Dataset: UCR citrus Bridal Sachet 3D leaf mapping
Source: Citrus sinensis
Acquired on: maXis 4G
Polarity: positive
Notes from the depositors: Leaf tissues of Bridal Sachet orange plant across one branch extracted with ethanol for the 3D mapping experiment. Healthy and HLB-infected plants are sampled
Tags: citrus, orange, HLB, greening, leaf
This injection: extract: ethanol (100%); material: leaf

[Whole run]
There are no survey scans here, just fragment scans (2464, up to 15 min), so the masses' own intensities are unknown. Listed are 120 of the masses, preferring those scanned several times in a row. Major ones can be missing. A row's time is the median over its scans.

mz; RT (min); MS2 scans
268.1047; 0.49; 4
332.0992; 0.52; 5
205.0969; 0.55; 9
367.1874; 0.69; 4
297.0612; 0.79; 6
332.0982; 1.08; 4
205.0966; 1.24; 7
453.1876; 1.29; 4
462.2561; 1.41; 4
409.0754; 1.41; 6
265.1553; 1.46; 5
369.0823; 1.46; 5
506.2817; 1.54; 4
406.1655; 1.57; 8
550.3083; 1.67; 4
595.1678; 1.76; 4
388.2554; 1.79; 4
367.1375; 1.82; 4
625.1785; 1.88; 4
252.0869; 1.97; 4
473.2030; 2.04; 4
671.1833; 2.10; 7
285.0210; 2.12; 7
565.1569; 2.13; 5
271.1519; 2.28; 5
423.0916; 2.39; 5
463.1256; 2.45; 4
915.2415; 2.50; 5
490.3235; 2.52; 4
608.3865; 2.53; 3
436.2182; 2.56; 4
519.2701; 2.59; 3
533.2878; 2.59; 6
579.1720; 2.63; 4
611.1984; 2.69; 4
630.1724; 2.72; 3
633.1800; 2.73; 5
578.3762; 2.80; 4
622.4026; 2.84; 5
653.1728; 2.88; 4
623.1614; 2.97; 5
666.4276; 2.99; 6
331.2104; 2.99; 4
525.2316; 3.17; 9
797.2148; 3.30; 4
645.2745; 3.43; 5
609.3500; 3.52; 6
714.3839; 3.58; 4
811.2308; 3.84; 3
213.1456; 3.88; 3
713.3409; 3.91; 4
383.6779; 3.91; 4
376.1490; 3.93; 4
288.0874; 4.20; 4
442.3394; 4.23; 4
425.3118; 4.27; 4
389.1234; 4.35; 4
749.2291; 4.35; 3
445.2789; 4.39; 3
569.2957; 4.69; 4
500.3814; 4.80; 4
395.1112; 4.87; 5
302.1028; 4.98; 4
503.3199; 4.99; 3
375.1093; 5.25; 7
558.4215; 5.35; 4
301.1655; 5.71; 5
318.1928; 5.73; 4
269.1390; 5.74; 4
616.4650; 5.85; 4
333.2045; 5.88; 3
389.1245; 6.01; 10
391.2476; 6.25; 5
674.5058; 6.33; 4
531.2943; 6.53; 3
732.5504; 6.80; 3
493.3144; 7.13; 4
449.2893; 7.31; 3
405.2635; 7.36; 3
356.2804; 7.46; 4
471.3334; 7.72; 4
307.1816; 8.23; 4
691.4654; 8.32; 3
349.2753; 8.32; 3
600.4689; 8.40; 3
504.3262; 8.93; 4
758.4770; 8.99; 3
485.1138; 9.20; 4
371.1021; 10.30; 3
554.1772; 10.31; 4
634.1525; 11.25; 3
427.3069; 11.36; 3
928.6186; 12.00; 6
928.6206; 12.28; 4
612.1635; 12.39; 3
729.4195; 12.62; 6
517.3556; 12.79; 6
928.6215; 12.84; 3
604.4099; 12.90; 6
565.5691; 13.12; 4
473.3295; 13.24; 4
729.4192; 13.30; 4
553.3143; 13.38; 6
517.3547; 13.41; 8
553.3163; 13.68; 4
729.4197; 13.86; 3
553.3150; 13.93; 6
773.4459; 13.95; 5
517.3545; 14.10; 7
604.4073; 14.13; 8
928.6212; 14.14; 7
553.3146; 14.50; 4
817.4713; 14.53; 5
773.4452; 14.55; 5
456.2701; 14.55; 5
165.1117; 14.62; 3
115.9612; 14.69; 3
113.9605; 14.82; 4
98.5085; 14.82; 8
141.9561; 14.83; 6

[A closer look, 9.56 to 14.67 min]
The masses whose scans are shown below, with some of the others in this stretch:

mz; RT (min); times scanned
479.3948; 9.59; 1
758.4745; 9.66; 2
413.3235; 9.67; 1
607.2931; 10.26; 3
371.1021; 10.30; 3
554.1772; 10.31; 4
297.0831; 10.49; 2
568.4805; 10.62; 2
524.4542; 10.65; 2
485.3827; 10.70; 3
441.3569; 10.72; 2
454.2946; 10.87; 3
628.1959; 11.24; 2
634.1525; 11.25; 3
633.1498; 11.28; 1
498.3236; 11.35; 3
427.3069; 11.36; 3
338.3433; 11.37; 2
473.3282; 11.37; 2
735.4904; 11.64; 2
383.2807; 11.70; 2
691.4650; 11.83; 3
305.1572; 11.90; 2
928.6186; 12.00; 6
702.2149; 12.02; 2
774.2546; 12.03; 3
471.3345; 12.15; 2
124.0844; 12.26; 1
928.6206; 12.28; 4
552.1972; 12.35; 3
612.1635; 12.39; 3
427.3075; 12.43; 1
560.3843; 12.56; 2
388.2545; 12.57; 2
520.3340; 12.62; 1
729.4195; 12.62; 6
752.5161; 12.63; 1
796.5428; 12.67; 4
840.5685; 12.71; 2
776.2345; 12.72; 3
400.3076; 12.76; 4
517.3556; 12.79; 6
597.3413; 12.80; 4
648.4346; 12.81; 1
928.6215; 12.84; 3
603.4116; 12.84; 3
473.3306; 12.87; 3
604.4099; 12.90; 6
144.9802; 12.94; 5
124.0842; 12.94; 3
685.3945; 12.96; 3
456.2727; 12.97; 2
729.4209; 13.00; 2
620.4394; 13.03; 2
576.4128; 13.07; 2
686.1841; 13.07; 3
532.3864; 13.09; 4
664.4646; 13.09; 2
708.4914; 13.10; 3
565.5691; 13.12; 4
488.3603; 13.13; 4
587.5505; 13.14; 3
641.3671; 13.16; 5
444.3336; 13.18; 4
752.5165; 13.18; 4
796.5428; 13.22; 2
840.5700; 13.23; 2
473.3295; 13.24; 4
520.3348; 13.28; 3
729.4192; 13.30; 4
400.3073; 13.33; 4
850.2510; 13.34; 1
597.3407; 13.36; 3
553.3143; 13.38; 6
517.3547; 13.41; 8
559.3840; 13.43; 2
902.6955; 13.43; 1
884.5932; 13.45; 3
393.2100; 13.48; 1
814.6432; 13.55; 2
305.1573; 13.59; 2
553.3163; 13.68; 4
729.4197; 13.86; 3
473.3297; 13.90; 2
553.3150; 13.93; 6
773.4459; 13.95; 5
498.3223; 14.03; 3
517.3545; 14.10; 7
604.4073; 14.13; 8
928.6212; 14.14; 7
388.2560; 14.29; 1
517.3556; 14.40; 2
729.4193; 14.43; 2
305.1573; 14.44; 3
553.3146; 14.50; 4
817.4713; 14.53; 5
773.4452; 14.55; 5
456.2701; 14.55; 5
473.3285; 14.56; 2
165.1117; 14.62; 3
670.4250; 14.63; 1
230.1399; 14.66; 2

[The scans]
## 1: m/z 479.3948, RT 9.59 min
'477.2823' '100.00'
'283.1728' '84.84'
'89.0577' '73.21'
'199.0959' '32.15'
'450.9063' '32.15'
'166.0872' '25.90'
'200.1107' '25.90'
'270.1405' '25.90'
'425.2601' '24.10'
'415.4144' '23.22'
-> Best ion formula, uncertain: C26H55O7+.

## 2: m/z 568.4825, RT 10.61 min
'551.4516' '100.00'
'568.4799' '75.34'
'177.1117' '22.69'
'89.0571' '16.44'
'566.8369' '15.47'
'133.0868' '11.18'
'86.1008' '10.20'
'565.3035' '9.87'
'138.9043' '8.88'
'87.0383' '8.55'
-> Tentatively CCCCCCCCCCCCCCCCOCCOCCOCCOCCOCCOCCOCCO or a related isomer (C30H62O8, [M+NH4]+). (p = 0.59). Likely class: Organooxygen compounds. A better scan would help confirm this.
Annotated peaks: 568.4799: precursor; 551.4516: C30H63O8+ (loss of NH3)

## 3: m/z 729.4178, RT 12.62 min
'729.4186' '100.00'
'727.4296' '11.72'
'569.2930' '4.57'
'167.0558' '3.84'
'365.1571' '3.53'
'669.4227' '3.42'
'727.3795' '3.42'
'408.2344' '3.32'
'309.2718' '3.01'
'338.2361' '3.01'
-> Ion formula C36H66KO12+; adduct and structure open. Another ion of the same compound would help confirm this.

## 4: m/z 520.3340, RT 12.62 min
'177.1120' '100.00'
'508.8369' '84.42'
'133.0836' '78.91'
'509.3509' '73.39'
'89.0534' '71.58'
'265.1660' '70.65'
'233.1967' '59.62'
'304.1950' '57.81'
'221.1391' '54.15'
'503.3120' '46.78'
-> Best ion formula, uncertain: C22H50NO12+. Some main peaks are unassigned, so the spectrum may be mixed.

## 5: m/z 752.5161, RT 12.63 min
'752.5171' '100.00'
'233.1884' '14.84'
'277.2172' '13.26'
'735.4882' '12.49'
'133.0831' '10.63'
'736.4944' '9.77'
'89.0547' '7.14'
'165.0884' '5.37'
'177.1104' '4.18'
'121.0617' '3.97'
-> C38H74NO13+; most likely C38H70O13 as [M+NH4]+. No structure assigned. A better scan would help confirm this. (p = 0.92).
Annotated peaks: 752.5171: precursor; 735.4882: C38H71O13+ (loss of NH3); 277.2172: C18H29O2+; 233.1884: C16H25O+; 177.1104: C8H17O4+
Structure candidates for C38H70O13 [M+NH4]+, most likely first: CC(C)(C)CC(C)(C)c1ccc(OCCOCCOCCOCCOCCOCCOCCOCCOCCOCCOCCOCCO)cc1 25%; CCCCCCCCc1ccc(OCCOCCOCCOCCOCCOCCOCCOCCOCCOCCOCCOCCO)cc1 15%; not listed 60%

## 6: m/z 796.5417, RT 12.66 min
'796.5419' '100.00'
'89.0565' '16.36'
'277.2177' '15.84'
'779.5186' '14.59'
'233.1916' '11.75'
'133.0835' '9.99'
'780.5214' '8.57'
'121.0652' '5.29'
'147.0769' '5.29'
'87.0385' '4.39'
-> C40H78NO14+; most likely C40H74O14 as [M+NH4]+. No structure assigned. (p = 0.90).
Annotated peaks: 796.5419: precursor; 779.5186: C40H75O14+ (loss of NH3); 277.2177: C18H29O2+; 121.0652: C8H9O+
Structure candidates for C40H74O14 [M+NH4]+, most likely first: Triton X-100.13, CC(C)(C)CC(C)(C)c1ccc(OCCOCCOCCOCCOCCOCCOCCOCCOCCOCCOCCOCCOCCO)cc1 50%; CCCCCCCCc1ccc(OCCOCCOCCOCCOCCOCCOCCOCCOCCOCCOCCOCCOCCO)cc1 11%; not listed 39%

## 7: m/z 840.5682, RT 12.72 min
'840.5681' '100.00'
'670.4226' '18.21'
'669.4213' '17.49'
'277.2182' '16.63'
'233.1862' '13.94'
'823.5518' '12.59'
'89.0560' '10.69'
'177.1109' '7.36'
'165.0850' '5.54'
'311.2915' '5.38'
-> Ion formula C42H82NO15+; adduct and structure open. A better scan would help confirm this.

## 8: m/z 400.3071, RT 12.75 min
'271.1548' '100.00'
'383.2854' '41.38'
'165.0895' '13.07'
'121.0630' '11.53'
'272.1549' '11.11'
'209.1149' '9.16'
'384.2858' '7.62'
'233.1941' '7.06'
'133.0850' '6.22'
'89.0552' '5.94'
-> Tentatively Triton X-45(n=4), CC(C)(C)CC(C)(C)c1ccc(OCCOCCOCCOCCO)cc1 (C22H38O5, [M+NH4]+). (p = 0.52). Likely class: Benzene and substituted derivatives. A better scan would help confirm this.
Annotated peaks: 271.1548: C14H23O5+ (loss of C8H19N); 209.1149: C12H17O3+; 165.0895: C10H13O2+; 121.0630: C8H9O+
Structure candidates for C22H38O5 [M+NH4]+, most likely first: Triton X-45(n=4), CC(C)(C)CC(C)(C)c1ccc(OCCOCCOCCOCCO)cc1 52%; not listed 48%

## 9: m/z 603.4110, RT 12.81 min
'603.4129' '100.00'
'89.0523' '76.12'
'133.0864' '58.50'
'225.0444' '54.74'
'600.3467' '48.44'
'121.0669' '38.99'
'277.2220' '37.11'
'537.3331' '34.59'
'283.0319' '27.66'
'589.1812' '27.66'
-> Best ion formula, uncertain: C32H59O10+. A better scan would help confirm this. Some main peaks are unassigned, so the spectrum may be mixed.

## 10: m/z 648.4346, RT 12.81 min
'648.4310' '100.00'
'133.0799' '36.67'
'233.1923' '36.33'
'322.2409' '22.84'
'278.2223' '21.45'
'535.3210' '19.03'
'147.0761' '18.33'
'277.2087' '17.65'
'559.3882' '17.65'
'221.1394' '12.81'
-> Best ion formula, uncertain: C34H63O11+. What was isolated is the M+1 isotope of that ion.

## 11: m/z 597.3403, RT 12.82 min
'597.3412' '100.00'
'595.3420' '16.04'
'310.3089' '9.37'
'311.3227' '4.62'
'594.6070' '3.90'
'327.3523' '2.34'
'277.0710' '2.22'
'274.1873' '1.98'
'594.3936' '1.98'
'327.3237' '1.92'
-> Ion formula C30H54KO9+; adduct and structure open. Another ion of the same compound would help confirm this.

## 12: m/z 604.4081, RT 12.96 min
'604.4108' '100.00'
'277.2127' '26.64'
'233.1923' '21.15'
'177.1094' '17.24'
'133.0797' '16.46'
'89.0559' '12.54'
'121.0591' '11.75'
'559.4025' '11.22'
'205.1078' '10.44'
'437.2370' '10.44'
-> Best ion formula, uncertain: C32H59O10+. What was isolated is the M+1 isotope of that ion.

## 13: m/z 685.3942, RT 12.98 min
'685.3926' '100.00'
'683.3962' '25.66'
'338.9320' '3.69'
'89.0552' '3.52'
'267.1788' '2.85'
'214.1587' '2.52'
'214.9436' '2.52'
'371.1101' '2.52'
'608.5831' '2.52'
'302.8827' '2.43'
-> Ion formula C34H62KO11+; adduct and structure open. Another ion of the same compound would help confirm this.

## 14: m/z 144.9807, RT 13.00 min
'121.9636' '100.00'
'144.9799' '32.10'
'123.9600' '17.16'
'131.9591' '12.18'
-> Reads as inorganic or metal-containing ion. A better scan would help confirm this. (p = 0.76)

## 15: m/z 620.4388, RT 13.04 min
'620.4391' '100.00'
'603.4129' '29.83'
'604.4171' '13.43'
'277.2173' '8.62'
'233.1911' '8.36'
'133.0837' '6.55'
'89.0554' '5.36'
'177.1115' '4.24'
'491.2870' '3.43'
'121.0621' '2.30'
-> Tentatively Igepal CA, CC(C)(C)CC(C)(C)c1ccc(OCCOCCOCCOCCOCCOCCOCCOCCOCCO)cc1 (C32H58O10, [M+NH4]+). (p = 0.60). Likely class: Benzene and substituted derivatives.
Annotated peaks: 620.4391: precursor; 603.4129: C32H59O10+ (loss of NH3); 491.2870: C24H43O10+ (loss of C8H19N); 277.2173: C18H29O2+; 233.1911: C16H25O+; 177.1115: C8H17O4+
Structure candidates for C32H58O10 [M+NH4]+, most likely first: Igepal CA, CC(C)(C)CC(C)(C)c1ccc(OCCOCCOCCOCCOCCOCCOCCOCCOCCO)cc1 60%; CCCCCCCCc1ccc(OCCOCCOCCOCCOCCOCCOCCOCCOCCO)cc1 13%; not listed 27%

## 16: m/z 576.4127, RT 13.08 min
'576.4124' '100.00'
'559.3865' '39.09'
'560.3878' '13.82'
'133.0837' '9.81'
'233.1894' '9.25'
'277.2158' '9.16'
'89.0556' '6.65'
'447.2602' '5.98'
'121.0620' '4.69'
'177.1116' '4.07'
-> Likely Anapoe-X-114, CC(C)(C)CC(C)(C)c1ccc(OCCOCCOCCOCCOCCOCCOCCOCCO)cc1 (C30H54O9, [M+NH4]+). (p = 0.75). Likely class: Benzene and substituted derivatives.
Annotated peaks: 576.4124: precursor; 559.3865: C30H55O9+ (loss of NH3); 447.2602: C22H39O9+ (loss of C8H19N); 277.2158: C18H29O2+; 233.1894: C16H25O+; 177.1116: C8H17O4+
Structure candidates for C30H54O9 [M+NH4]+, most likely first: Anapoe-X-114, CC(C)(C)CC(C)(C)c1ccc(OCCOCCOCCOCCOCCOCCOCCOCCO)cc1 75%; CCCCCCCCc1ccc(OCCOCCOCCOCCOCCOCCOCCOCCO)cc1 4%; not listed 21%

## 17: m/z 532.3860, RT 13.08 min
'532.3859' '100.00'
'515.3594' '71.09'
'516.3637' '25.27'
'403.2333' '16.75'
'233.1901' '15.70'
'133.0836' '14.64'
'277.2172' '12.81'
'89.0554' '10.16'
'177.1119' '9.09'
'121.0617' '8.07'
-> Likely CC(C)(C)CC(C)(C)c1ccc(OCCOCCOCCOCCOCCOCCOCCO)cc1 (C28H50O8, [M+NH4]+). (p = 0.76). Likely class: Benzene and substituted derivatives.
Annotated peaks: 532.3859: precursor; 515.3594: C28H51O8+ (loss of NH3); 403.2333: C20H35O8+ (loss of C8H19N); 277.2172: C18H29O2+; 233.1901: C16H25O+
Structure candidates for C28H50O8 [M+NH4]+, most likely first: CC(C)(C)CC(C)(C)c1ccc(OCCOCCOCCOCCOCCOCCOCCO)cc1 76%; CCCCCC(C)(C)c1ccc(OCCOCCOCCOCCOCCOCCOCCO)cc1 4%; not listed 20%

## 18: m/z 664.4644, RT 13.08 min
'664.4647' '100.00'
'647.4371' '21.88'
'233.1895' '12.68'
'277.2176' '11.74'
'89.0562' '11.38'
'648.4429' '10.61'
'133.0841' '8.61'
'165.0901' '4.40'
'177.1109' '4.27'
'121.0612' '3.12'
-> Tentatively Oxtoxynol-10, CC(C)(C)CC(C)(C)c1ccc(OCCOCCOCCOCCOCCOCCOCCOCCOCCOCCO)cc1 (C34H62O11, [M+NH4]+). (p = 0.60).
Annotated peaks: 664.4647: precursor; 647.4371: C34H63O11+ (loss of NH3); 277.2176: C18H29O2+; 233.1895: C16H25O+; 177.1109: C8H17O4+; 165.0901: C10H13O2+; 133.0841: C6H13O3+
Structure candidates for C34H62O11 [M+NH4]+, most likely first: Oxtoxynol-10, CC(C)(C)CC(C)(C)c1ccc(OCCOCCOCCOCCOCCOCCOCCOCCOCCOCCO)cc1 60%; CCCCCCCCc1ccc(OCCOCCOCCOCCOCCOCCOCCOCCOCCOCCO)cc1 10%; CCCCCC(C)(C)c1ccc(OCCOCCOCCOCCOCCOCCOCCOCCOCCOCCO)cc1 4%; not listed 26%

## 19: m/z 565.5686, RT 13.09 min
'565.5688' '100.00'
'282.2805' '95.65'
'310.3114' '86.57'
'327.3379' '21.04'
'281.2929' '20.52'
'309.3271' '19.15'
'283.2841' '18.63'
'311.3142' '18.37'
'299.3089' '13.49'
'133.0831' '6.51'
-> [M+H]+ of C36H72N2O2; probably N-[2-(hexadecanoylamino)ethyl]octadecanamide, CCCCCCCCCCCCCCCCCC(=O)NCCNC(=O)CCCCCCCCCCCCCCC or a near isomer. (p = 0.72).
Annotated peaks: 565.5688: precursor; 327.3379: C20H43N2O+; 310.3114: C20H40NO+; 309.3271: C20H41N2+; 282.2805: C18H36NO+; 281.2929: C18H37N2+

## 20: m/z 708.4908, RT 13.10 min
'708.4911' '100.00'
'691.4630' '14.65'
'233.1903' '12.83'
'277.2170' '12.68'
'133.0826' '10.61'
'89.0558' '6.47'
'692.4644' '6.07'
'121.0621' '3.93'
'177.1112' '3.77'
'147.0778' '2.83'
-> Tentatively Octoxynol-11, CC(C)(C)CC(C)(C)c1ccc(OCCOCCOCCOCCOCCOCCOCCOCCOCCOCCOCCO)cc1 (C36H66O12, [M+NH4]+). (p = 0.50).
Annotated peaks: 708.4911: precursor; 691.4630: C36H67O12+ (loss of NH3); 277.2170: C18H29O2+; 233.1903: C16H25O+; 177.1112: C8H17O4+
Structure candidates for C36H66O12 [M+NH4]+, most likely first: Octoxynol-11, CC(C)(C)CC(C)(C)c1ccc(OCCOCCOCCOCCOCCOCCOCCOCCOCCOCCOCCO)cc1 50%; CCCCCCCCc1ccc(OCCOCCOCCOCCOCCOCCOCCOCCOCCOCCOCCO)cc1 11%; not listed 39%

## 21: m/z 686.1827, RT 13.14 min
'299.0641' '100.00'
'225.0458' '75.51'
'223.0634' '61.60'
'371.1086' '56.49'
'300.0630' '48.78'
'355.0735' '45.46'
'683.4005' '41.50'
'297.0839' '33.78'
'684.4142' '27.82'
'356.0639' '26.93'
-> Candidate ion formulas, none certain: C29H37NO16P+, score 0.31.

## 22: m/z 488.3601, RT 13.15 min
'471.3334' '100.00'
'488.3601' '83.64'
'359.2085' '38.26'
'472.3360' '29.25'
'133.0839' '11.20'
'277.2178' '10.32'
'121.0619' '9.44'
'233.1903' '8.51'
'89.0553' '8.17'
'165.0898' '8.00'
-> Likely CC(C)(C)CC(C)(C)c1ccc(OCCOCCOCCOCCOCCOCCO)cc1 (C26H46O7, [M+NH4]+). (p = 0.77). Likely class: Benzene and substituted derivatives.
Annotated peaks: 488.3601: precursor; 471.3334: C26H47O7+ (loss of NH3); 359.2085: C18H31O7+ (loss of C8H19N); 233.1903: C16H25O+; 165.0898: C10H13O2+
Structure candidates for C26H46O7 [M+NH4]+, most likely first: CC(C)(C)CC(C)(C)c1ccc(OCCOCCOCCOCCOCCOCCO)cc1 77%; not listed 23%

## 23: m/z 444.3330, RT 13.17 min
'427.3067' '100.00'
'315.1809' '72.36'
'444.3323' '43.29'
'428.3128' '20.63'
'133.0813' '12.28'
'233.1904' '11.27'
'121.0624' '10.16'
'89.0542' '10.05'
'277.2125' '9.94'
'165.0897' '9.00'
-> Likely CC(C)(C)CC(C)(C)c1ccc(OCCOCCOCCOCCOCCO)cc1 (C24H42O6, [M+NH4]+). (p = 0.75). Likely class: Benzene and substituted derivatives.
Annotated peaks: 444.3323: precursor; 427.3067: C24H43O6+ (loss of NH3); 315.1809: C16H27O6+ (loss of C8H19N); 233.1904: C16H25O+; 165.0897: C10H13O2+
Structure candidates for C24H42O6 [M+NH4]+, most likely first: CC(C)(C)CC(C)(C)c1ccc(OCCOCCOCCOCCOCCO)cc1 75%; CCCCCC(C)(C)c1ccc(OCCOCCOCCOCCOCCO)cc1 5%; not listed 20%

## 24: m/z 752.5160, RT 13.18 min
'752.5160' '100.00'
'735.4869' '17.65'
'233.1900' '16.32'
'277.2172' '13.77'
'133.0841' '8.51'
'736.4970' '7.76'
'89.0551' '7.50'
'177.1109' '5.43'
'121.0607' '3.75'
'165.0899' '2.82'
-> Tentatively CC(C)(C)CC(C)(C)c1ccc(OCCOCCOCCOCCOCCOCCOCCOCCOCCOCCOCCOCCO)cc1 or a related isomer (C38H70O13, [M+NH4]+). (p = 0.52).
Annotated peaks: 735.4869: C38H71O13+ (loss of NH3); 277.2172: C18H29O2+; 233.1900: C16H25O+; 177.1109: C8H17O4+; 165.0899: C10H13O2+; 133.0841: C6H13O3+
Structure candidates for C38H70O13 [M+NH4]+, most likely first: CC(C)(C)CC(C)(C)c1ccc(OCCOCCOCCOCCOCCOCCOCCOCCOCCOCCOCCOCCO)cc1 47%; CCCCCCCCc1ccc(OCCOCCOCCOCCOCCOCCOCCOCCOCCOCCOCCOCCO)cc1 12%; not listed 41%

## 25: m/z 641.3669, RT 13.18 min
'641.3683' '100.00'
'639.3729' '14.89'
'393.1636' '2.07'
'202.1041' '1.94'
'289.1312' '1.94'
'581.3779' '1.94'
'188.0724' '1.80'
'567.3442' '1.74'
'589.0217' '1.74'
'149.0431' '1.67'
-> Ion formula C32H58KO10+; adduct and structure open. Another ion of the same compound would help confirm this.

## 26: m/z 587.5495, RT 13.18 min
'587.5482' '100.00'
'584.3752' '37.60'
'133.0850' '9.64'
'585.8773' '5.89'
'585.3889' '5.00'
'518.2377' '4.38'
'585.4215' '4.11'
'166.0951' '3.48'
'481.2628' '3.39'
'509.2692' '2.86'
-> Elutes with scan 19, and together they fit one molecule, C36H72N2O2, as [M+H]+ there and [M+Na]+ here. The ion is then C36H72N2NaO2+.

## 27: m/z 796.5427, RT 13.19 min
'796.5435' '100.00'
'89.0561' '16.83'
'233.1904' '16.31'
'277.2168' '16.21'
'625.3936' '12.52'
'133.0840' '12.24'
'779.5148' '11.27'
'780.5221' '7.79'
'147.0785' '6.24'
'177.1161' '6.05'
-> Ion formula C40H78NO14+; adduct and structure open. (p = 0.96).
Annotated peaks: 796.5435: precursor; 779.5148: C40H75O14+ (loss of NH3); 277.2168: C18H29O2+; 233.1904: C16H25O+; 147.0785: C10H11O+; 133.0840: C6H13O3+

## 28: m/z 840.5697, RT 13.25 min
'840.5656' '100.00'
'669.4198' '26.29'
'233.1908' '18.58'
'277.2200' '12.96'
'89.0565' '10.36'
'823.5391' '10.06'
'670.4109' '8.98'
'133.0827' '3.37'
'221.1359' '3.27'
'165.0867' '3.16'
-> Ion formula C42H82NO15+; adduct and structure open. A better scan would help confirm this.

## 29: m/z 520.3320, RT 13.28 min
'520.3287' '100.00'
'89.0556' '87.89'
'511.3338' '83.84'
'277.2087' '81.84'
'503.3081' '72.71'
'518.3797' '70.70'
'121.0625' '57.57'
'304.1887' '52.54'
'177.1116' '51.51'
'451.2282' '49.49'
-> Best ion formula, uncertain: C22H50NO12+. A better scan would help confirm this. Some main peaks are unassigned, so the spectrum may be mixed.

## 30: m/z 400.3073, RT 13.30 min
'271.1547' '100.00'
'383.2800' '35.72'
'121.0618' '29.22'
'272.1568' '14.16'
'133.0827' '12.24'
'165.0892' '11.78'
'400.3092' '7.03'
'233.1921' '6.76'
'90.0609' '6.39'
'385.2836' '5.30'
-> Ion formula C22H42NO5+; adduct and structure open. A better scan would help confirm this. (p = 0.92).
Annotated peaks: 383.2800: C22H39O5+ (loss of NH3); 271.1547: C14H23O5+ (loss of C8H19N); 165.0892: C10H13O2+

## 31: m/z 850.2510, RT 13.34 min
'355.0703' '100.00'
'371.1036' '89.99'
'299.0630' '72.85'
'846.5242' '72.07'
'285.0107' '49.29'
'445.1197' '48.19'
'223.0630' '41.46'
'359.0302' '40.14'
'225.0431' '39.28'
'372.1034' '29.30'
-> Reads as siloxane background ion. (p = 0.95)

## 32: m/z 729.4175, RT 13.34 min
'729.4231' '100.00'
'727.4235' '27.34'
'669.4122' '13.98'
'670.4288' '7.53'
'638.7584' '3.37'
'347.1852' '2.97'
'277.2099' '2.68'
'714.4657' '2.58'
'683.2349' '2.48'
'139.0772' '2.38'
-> Best ion formula, uncertain: C36H66KO12+. Another ion of the same compound would help confirm this.

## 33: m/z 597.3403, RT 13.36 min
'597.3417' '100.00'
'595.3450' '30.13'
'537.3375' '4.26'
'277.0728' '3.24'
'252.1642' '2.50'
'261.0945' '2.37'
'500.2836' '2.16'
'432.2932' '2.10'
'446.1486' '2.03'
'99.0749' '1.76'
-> Ion formula C30H54KO9+; adduct and structure open. Another ion of the same compound would help confirm this.

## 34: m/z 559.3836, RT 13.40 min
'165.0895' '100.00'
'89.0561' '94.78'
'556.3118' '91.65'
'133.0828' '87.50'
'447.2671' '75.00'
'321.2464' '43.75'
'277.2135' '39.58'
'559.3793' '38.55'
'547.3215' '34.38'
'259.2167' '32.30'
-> Ion formula C30H55O9+; adduct and structure open. Another ion of the same compound would help confirm this. Some main peaks are unassigned, so the spectrum may be mixed.

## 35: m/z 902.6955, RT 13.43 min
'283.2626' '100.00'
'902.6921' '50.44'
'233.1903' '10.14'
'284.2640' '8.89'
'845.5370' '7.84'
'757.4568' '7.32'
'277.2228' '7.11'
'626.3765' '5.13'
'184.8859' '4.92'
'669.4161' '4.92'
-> Best ion formula, uncertain: C50H96NO12+. A better scan would help confirm this. (p = 0.81).
Annotated peaks: 902.6921: precursor; 283.2626: C18H35O2+; 233.1903: C16H25O+

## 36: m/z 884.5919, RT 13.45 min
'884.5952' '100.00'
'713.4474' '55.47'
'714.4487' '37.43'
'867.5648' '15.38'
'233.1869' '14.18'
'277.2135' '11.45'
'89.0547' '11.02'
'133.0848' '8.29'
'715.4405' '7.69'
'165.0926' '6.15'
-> Losses from the precursor: NH3 to 867.5648.

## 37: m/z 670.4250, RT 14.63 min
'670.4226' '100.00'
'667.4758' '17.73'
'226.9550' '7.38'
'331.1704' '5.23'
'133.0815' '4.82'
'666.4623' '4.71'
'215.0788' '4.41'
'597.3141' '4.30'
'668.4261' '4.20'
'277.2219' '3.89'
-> Best ion formula, uncertain: C28H64NO16+. Another ion of the same compound would help confirm this.

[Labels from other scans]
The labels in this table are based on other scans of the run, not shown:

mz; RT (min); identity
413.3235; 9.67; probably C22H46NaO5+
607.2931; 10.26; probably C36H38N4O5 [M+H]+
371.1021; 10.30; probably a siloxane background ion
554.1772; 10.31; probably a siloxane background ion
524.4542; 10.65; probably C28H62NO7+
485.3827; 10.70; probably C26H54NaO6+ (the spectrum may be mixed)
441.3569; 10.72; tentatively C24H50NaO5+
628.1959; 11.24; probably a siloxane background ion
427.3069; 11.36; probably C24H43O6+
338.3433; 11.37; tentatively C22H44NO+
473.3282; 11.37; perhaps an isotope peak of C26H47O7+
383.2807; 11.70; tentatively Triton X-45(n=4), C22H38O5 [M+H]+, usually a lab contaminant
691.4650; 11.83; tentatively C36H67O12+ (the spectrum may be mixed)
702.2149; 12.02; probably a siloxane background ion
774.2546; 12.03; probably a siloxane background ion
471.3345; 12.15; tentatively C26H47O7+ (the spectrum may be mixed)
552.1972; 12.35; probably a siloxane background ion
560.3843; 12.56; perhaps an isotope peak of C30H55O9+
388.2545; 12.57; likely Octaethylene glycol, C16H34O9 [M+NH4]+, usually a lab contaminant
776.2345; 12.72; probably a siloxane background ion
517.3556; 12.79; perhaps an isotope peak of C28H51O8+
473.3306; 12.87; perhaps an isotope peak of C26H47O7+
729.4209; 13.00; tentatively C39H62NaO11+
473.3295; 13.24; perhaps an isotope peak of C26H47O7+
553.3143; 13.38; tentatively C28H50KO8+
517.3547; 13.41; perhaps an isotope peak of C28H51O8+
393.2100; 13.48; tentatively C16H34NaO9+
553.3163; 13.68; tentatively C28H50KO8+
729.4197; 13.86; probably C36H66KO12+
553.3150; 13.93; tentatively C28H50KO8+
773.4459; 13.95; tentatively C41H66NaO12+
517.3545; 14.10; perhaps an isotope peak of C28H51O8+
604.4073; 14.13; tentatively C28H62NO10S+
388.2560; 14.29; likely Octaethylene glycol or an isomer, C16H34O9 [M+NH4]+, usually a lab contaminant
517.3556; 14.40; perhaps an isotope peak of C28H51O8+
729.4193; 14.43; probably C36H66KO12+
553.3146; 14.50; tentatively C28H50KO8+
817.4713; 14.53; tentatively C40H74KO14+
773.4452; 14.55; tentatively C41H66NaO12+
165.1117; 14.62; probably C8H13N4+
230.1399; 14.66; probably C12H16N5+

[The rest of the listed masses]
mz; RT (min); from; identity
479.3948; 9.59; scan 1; tentatively C26H55O7+
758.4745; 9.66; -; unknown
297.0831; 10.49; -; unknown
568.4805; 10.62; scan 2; tentatively CCCCCCCCCCCCCCCCOCCOCCOCCOCCOCCOCCOCCO or an isomer, C30H62O8 [M+NH4]+, usually a lab contaminant
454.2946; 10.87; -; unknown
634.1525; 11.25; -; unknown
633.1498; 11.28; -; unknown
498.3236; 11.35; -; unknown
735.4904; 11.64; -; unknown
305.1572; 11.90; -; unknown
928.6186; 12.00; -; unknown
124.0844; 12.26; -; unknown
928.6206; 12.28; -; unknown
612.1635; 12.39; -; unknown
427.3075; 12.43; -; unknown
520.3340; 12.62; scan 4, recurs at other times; tentatively C22H50NO12+ (the spectrum may be mixed) (perhaps background, or a peak's tail)
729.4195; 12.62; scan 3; probably C36H66KO12+
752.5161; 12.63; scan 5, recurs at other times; probably C38H70O13 [M+NH4]+ (perhaps background, or a peak's tail)
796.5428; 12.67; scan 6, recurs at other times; probably C40H74O14 [M+NH4]+ (perhaps background, or a peak's tail)
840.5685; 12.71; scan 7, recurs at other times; probably C42H82NO15+ (perhaps background, or a peak's tail)
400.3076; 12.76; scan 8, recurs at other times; tentatively Triton X-45(n=4), C22H38O5 [M+NH4]+, usually a lab contaminant (perhaps background, or a peak's tail)
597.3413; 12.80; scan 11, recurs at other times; probably C30H54KO9+ (perhaps background, or a peak's tail)
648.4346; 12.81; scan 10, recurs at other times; perhaps an isotope peak of C34H63O11+ (perhaps background, or a peak's tail)
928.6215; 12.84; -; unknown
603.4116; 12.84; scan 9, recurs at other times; tentatively C32H59O10+ (the spectrum may be mixed) (perhaps background, or a peak's tail)
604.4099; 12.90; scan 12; perhaps an isotope peak of C32H59O10+
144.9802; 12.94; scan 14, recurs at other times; probably an inorganic or metal-containing ion (perhaps background, or a peak's tail)
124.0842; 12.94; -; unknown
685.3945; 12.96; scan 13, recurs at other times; probably C34H62KO11+ (perhaps background, or a peak's tail)
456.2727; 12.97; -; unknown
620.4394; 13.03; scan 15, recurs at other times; tentatively Igepal CA, C32H58O10 [M+NH4]+, usually a lab contaminant (perhaps background, or a peak's tail)
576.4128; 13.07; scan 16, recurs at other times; likely Anapoe-X-114, C30H54O9 [M+NH4]+, usually a lab contaminant (perhaps background, or a peak's tail)
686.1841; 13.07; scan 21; unknown
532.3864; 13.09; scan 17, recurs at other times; likely CC(C)(C)CC(C)(C)c1ccc(OCCOCCOCCOCCOCCOCCOCCO)cc1, C28H50O8 [M+NH4]+, usually a lab contaminant (perhaps background, or a peak's tail)
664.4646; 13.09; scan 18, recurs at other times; tentatively Oxtoxynol-10, C34H62O11 [M+NH4]+, usually a lab contaminant (perhaps background, or a peak's tail)
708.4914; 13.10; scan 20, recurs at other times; tentatively Octoxynol-11, C36H66O12 [M+NH4]+, usually a lab contaminant (perhaps background, or a peak's tail)
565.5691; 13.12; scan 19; likely N-[2-(hexadecanoylamino)ethyl]octadecanamide or an isomer, C36H72N2O2 [M+H]+, usually a lab contaminant
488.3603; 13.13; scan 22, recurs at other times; likely CC(C)(C)CC(C)(C)c1ccc(OCCOCCOCCOCCOCCOCCO)cc1, C26H46O7 [M+NH4]+, usually a lab contaminant (perhaps background, or a peak's tail)
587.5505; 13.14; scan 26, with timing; probably [M+Na]+ of the molecule that gives 565.5691 (likely N-[2-(hexadecanoylamino)ethyl]octadecanamide or an isomer), usually a lab contaminant
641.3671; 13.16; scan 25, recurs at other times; probably C32H58KO10+ (perhaps background, or a peak's tail)
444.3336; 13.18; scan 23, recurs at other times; likely CC(C)(C)CC(C)(C)c1ccc(OCCOCCOCCOCCOCCO)cc1, C24H42O6 [M+NH4]+, usually a lab contaminant (perhaps background, or a peak's tail)
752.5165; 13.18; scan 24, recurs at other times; tentatively CC(C)(C)CC(C)(C)c1ccc(OCCOCCOCCOCCOCCOCCOCCOCCOCCOCCOCCOCCO)cc1 or an isomer, C38H70O13 [M+NH4]+, usually a lab contaminant (perhaps background, or a peak's tail)
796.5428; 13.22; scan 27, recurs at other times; C40H78NO14+ (perhaps background, or a peak's tail)
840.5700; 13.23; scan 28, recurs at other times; probably C42H82NO15+ (perhaps background, or a peak's tail)
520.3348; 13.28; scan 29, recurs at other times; tentatively C22H50NO12+ (the spectrum may be mixed) (perhaps background, or a peak's tail)
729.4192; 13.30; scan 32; tentatively C36H66KO12+
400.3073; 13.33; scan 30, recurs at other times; probably C22H42NO5+ (perhaps background, or a peak's tail)
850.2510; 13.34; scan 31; probably a siloxane background ion
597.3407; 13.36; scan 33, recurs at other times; probably C30H54KO9+ (perhaps background, or a peak's tail)
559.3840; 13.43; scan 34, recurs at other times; probably C30H55O9+ (the spectrum may be mixed) (perhaps background, or a peak's tail)
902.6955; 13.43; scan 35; tentatively C50H96NO12+
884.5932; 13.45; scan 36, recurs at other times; unknown (perhaps background, or a peak's tail)
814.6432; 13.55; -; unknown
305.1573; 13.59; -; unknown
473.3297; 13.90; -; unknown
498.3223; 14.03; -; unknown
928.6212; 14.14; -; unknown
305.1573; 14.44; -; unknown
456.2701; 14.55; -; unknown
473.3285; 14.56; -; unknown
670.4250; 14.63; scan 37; tentatively C28H64NO16+

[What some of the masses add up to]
- At 13.12 min, 2 masses probably come from one molecule, likely N-[2-(hexadecanoylamino)ethyl]octadecanamide or an isomer (C36H72N2O2), usually a lab contaminant: 565.5691 [M+H]+ and 587.5505 [M+Na]+.